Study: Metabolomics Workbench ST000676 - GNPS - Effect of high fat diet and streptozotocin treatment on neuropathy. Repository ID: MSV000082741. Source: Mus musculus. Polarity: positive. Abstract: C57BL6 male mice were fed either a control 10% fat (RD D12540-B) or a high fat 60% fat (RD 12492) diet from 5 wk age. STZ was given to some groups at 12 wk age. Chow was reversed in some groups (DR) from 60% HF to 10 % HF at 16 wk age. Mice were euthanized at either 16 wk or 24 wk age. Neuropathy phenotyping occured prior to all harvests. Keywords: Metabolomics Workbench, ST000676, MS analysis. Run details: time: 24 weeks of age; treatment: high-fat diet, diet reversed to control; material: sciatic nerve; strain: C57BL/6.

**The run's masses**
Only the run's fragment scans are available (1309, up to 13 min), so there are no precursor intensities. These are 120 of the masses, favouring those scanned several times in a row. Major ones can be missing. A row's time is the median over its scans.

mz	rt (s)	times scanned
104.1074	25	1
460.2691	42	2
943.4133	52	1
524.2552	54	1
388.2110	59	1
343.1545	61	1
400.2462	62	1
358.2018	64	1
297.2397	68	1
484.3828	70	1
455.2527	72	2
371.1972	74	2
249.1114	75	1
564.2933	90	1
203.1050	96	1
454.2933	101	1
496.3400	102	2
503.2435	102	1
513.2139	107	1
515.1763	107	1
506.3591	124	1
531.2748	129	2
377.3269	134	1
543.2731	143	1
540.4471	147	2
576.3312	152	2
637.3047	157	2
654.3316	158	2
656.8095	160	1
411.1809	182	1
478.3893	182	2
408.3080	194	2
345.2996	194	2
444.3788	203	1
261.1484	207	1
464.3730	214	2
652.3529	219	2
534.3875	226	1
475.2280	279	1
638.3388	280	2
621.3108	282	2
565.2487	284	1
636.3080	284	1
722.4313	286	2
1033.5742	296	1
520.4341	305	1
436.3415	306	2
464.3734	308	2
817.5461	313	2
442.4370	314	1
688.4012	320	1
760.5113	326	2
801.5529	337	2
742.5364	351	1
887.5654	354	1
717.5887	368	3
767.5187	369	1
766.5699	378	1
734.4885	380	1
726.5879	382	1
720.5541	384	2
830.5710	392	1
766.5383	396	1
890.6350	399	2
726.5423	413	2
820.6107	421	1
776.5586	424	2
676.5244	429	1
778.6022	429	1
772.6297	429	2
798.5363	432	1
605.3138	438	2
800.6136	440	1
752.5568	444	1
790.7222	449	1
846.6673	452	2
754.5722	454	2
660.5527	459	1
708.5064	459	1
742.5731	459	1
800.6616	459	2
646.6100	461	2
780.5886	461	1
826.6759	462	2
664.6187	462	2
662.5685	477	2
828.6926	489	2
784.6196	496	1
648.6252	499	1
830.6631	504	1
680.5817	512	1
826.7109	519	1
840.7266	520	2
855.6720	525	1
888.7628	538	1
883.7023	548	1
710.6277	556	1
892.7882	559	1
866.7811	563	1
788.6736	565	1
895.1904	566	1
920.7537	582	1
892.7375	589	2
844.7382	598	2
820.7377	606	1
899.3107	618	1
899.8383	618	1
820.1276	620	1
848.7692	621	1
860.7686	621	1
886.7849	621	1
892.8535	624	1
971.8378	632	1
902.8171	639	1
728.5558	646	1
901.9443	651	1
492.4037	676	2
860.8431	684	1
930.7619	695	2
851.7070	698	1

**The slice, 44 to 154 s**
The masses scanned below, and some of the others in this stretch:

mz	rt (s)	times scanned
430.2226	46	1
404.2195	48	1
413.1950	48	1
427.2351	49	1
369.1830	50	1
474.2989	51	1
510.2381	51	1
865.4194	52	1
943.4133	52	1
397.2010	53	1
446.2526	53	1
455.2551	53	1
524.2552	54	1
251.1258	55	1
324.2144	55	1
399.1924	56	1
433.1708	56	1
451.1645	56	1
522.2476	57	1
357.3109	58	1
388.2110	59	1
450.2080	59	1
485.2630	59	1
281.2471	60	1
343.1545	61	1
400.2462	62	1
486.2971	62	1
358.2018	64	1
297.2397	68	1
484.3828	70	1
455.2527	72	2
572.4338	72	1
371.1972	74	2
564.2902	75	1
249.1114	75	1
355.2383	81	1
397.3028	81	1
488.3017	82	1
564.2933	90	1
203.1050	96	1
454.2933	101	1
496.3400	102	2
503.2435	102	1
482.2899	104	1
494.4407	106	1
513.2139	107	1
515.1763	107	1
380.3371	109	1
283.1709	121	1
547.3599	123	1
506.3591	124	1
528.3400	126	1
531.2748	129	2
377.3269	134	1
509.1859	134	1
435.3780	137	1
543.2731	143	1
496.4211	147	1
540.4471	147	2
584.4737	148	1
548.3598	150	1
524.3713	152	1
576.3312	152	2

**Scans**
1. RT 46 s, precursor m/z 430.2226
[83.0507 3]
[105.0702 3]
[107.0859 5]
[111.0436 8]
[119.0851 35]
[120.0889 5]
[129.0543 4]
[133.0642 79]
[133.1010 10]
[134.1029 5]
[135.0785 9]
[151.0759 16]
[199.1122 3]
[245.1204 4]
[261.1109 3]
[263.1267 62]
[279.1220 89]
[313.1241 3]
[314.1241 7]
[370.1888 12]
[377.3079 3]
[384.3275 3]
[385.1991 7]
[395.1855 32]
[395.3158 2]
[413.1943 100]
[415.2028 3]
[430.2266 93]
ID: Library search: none. Formula: undetermined. Losses from the precursor: NH3 to 413.1943, H2O + NH3 to 395.1855. Low-mass fragments fit 151.0759 C9H11O2+, 133.1010 C10H13+, 119.0851 C9H11+.

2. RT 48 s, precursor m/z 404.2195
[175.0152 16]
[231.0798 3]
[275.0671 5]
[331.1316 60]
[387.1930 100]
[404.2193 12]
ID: Reads as metal adduct ion.

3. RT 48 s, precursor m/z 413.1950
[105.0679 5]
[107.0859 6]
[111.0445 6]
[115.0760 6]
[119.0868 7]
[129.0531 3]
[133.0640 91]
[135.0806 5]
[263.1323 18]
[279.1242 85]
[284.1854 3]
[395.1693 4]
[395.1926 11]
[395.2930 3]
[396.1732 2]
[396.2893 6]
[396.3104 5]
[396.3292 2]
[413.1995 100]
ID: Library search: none. Formula: undetermined. Low-mass fragments fit 135.0806 C9H11O+, 115.0760 C6H11O2+, 111.0445 C6H7O2+, 107.0859 C8H11+.

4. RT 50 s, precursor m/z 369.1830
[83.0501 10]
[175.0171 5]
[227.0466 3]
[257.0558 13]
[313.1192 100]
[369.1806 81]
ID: Tentative composition C21H25N2O4+.
Peaks: 83.0501 C5H7O+; 257.0558 C13H9N2O4+; 313.1192 C17H17N2O4+ loss of C4H8; 369.1806 precursor

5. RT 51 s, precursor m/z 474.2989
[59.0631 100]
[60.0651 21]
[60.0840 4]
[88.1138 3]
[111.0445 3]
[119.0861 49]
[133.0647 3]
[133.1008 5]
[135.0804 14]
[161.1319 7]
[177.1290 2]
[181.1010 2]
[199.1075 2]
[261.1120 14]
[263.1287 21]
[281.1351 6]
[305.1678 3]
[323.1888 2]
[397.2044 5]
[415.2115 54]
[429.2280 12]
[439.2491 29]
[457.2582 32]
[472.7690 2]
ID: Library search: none. Formula: undetermined. Low-mass fragments fit 161.1319 C12H17+, 133.1008 C10H13+, 119.0861 C9H11+.

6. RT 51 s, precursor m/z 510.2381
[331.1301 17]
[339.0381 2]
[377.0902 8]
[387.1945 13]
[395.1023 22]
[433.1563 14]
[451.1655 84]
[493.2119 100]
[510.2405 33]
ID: Likely formula C22H38O8P2 ([M+NH4]+, ion C22H42NO8P2+). A better scan would help confirm this.
Peaks: 395.1023 C15H25O8P2+; 451.1655 C19H33O8P2+ loss of C3H9N; 493.2119 C22H39O8P2+ loss of NH3; 510.2405 precursor

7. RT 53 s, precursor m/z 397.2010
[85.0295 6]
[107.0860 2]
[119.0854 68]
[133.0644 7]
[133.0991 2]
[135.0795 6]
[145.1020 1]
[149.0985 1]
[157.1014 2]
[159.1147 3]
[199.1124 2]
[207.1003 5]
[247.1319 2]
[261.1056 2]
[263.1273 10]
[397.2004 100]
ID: Ion formula C24H29O5+; adduct and structure open.
Peaks: 119.0854 C9H11+; 133.0644 C9H9O+; 135.0795 C9H11O+; 207.1003 C12H15O3+; 263.1273 C15H19O4+; 397.2004 precursor
Ranked candidates for C24H30O6 [M+H-H2O]+: Dimethyldibenzylidene sorbitol, Cc1ccc(C2OC3COC(c4ccc(C)c(C)c4)OC3C(C(O)CO)O2)cc1C, p=21%; Cc1ccc(C)c(C2OC3COC(c4cc(C)ccc4C)OC3C(C(O)CO)O2)c1, p=4%; not listed, p=75%

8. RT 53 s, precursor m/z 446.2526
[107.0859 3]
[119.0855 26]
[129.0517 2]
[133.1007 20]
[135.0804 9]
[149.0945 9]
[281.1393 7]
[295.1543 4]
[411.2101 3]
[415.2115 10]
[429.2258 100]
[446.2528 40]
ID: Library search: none. Ranked ion formulas (unconfirmed): C25H36NO6+ 0.72. Top candidate: [M+NH4]+ of C25H32O6. If C25H36NO6+: assigned ions: 429.2258 C25H33O6+, 415.2115 C24H31O6+, 281.1393 C15H21O5+, 149.0945 C10H13O+, 135.0804 C9H11O+, 133.1007 C10H13+, 119.0855 C9H11+. Losses from the precursor: NH3 to 429.2258.

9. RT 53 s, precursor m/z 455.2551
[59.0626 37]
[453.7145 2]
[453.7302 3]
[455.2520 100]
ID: Tentative composition C26H35N2O5+. Another ion of the same compound would help confirm this.

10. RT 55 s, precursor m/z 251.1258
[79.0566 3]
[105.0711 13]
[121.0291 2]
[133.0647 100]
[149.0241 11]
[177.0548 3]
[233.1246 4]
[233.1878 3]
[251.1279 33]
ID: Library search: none. Ranked ion formulas (unconfirmed): C14H19O4+ 0.26.

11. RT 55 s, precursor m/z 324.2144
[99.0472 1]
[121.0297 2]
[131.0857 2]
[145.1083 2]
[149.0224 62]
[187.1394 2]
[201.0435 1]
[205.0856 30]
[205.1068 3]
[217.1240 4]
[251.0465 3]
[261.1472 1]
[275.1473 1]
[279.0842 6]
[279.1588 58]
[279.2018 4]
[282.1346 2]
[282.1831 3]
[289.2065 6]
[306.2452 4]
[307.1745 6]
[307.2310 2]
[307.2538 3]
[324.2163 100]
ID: Tentative composition C18H30NO4+. A better scan would help confirm this.
Peaks: 149.0224 C8H5O3+; 279.1588 C16H23O4+ loss of C2H7N; 324.2163 precursor

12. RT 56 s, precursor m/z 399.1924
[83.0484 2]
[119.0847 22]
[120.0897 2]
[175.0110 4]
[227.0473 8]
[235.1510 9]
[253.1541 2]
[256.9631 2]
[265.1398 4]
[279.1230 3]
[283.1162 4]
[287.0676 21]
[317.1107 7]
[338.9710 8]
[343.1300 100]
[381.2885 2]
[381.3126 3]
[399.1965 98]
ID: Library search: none. Formula: undetermined. Losses from the precursor: C4H8 to 343.1300. Low-mass fragments fit 119.0847 C9H11+.

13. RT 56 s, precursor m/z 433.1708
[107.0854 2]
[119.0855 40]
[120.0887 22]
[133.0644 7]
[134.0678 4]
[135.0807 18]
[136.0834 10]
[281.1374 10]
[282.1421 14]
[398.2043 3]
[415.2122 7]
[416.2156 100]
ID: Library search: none. Formula: undetermined. Low-mass fragments fit 135.0807 C9H11O+, 119.0855 C9H11+.

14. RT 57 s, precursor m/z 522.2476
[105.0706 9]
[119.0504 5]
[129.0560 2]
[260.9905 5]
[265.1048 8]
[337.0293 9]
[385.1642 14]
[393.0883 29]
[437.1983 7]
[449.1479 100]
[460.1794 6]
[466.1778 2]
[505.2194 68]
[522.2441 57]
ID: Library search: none. Formula: undetermined. Losses from the precursor: NH3 to 505.2194. Low-mass fragments fit 105.0706 C8H9+.

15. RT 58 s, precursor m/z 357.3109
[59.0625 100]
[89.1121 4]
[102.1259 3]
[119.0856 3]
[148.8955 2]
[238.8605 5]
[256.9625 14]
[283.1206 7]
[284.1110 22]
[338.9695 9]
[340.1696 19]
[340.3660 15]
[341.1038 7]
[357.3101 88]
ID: Tentative composition C20H41N2O3+. Another ion of the same compound would help confirm this.

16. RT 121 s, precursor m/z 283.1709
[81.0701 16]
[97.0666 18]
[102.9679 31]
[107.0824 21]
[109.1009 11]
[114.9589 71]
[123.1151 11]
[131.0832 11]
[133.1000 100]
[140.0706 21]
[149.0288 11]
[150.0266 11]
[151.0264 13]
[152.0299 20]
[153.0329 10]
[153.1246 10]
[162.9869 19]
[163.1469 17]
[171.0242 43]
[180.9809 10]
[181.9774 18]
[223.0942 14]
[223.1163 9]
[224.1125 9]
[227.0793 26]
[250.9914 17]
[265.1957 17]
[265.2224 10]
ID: Tentative composition C19H23O2+. A better scan would help confirm this.

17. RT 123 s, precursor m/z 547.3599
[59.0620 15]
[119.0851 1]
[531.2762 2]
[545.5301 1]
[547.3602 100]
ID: Tentative composition C27H56KO8+. Another ion of the same compound would help confirm this.

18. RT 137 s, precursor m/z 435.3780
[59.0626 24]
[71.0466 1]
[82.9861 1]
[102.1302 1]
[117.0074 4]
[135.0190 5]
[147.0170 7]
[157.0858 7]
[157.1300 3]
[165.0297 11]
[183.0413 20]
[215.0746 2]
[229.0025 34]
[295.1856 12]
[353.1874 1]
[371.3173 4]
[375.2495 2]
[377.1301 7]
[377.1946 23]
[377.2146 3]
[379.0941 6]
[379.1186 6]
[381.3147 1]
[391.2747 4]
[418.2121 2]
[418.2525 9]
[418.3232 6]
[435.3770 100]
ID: Tentative composition C23H51N2O5+. Another ion of the same compound would help confirm this.

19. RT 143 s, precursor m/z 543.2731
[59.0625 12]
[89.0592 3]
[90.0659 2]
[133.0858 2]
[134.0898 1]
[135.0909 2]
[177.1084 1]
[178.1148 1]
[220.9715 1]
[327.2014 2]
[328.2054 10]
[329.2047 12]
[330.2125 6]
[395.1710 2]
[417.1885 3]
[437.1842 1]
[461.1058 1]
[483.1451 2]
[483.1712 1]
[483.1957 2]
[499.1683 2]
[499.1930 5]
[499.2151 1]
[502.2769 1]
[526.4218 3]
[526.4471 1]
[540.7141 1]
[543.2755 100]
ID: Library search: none. Formula: undetermined. Low-mass fragments fit 135.0909 C8H11N2+, 89.0592 C4H9O2+. Commonly read as 89.0592 (polyethylene glycol unit), though other structures fit.

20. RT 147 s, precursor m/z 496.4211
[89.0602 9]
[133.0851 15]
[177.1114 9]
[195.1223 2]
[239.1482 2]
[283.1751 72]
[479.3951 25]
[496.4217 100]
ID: Likely formula C26H54O7 ([M+NH4]+, ion C26H58NO7+). Likely class: Organooxygen compounds.
Peaks: 283.1751 C12H27O7+; 479.3951 C26H55O7+ loss of NH3; 496.4217 precursor

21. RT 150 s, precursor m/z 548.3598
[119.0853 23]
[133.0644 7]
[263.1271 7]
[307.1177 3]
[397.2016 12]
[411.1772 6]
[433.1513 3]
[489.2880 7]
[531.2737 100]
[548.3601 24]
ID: Tentative composition C26H54NNaO7P+. What was isolated is the M+2 isotope of that ion.

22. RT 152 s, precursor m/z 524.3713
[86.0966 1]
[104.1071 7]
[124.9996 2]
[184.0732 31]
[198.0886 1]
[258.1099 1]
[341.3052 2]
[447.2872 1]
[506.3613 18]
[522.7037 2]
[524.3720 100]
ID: Lipid: LPC 18:0 (C26H54NO7P, [M+H]+).
Peaks: 104.1071 C5H14NO+; 124.9996 C2H6O4P+; 184.0732 C5H15NO4P+; 341.3052 C21H41O3+; 506.3613 C26H53NO6P+ loss of H2O; 524.3720 precursor

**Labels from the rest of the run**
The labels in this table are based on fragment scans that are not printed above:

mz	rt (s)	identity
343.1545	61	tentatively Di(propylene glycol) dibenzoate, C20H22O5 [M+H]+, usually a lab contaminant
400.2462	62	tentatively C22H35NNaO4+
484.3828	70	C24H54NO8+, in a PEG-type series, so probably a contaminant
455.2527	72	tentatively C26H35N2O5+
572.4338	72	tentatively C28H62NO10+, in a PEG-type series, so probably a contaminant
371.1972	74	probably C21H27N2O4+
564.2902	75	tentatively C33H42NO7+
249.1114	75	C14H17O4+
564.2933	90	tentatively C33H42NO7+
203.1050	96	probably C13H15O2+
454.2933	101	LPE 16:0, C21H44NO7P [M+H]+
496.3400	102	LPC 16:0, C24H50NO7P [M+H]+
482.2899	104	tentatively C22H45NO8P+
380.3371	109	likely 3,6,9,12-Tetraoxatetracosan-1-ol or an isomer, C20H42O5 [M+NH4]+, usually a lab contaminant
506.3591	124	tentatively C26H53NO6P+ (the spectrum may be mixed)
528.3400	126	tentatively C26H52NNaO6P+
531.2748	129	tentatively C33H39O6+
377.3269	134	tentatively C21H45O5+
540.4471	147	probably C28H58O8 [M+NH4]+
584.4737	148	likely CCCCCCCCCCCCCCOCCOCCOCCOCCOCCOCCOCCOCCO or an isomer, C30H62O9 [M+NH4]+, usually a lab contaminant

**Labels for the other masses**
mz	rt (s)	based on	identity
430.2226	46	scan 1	unlabelled
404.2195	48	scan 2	probably a metal adduct ion
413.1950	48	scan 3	unlabelled
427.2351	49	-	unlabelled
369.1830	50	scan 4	tentatively C21H25N2O4+
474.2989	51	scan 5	unlabelled
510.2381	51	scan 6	probably C22H38O8P2 [M+NH4]+
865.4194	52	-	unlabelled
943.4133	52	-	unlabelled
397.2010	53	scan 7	C24H29O5+
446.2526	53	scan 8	unlabelled
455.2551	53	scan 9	tentatively C26H35N2O5+
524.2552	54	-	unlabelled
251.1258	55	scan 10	unlabelled
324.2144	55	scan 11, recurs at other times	tentatively C18H30NO4+ (perhaps background, or a peak's tail)
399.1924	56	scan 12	unlabelled
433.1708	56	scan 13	unlabelled
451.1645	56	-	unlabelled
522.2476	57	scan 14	unlabelled
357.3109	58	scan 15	tentatively C20H41N2O3+
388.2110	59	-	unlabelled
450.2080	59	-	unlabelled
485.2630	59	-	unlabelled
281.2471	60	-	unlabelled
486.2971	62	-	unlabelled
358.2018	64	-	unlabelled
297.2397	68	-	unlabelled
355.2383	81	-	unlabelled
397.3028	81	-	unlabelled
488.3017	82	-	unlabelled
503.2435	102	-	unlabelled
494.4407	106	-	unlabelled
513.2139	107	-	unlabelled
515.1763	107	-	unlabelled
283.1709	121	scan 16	tentatively C19H23O2+
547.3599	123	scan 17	tentatively C27H56KO8+
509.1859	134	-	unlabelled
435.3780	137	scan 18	tentatively C23H51N2O5+
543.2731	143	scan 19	unlabelled
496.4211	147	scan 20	probably C26H54O7 [M+NH4]+
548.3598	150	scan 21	perhaps an isotope peak of C26H54NNaO7P+
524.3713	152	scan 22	LPC 18:0, C26H54NO7P [M+H]+
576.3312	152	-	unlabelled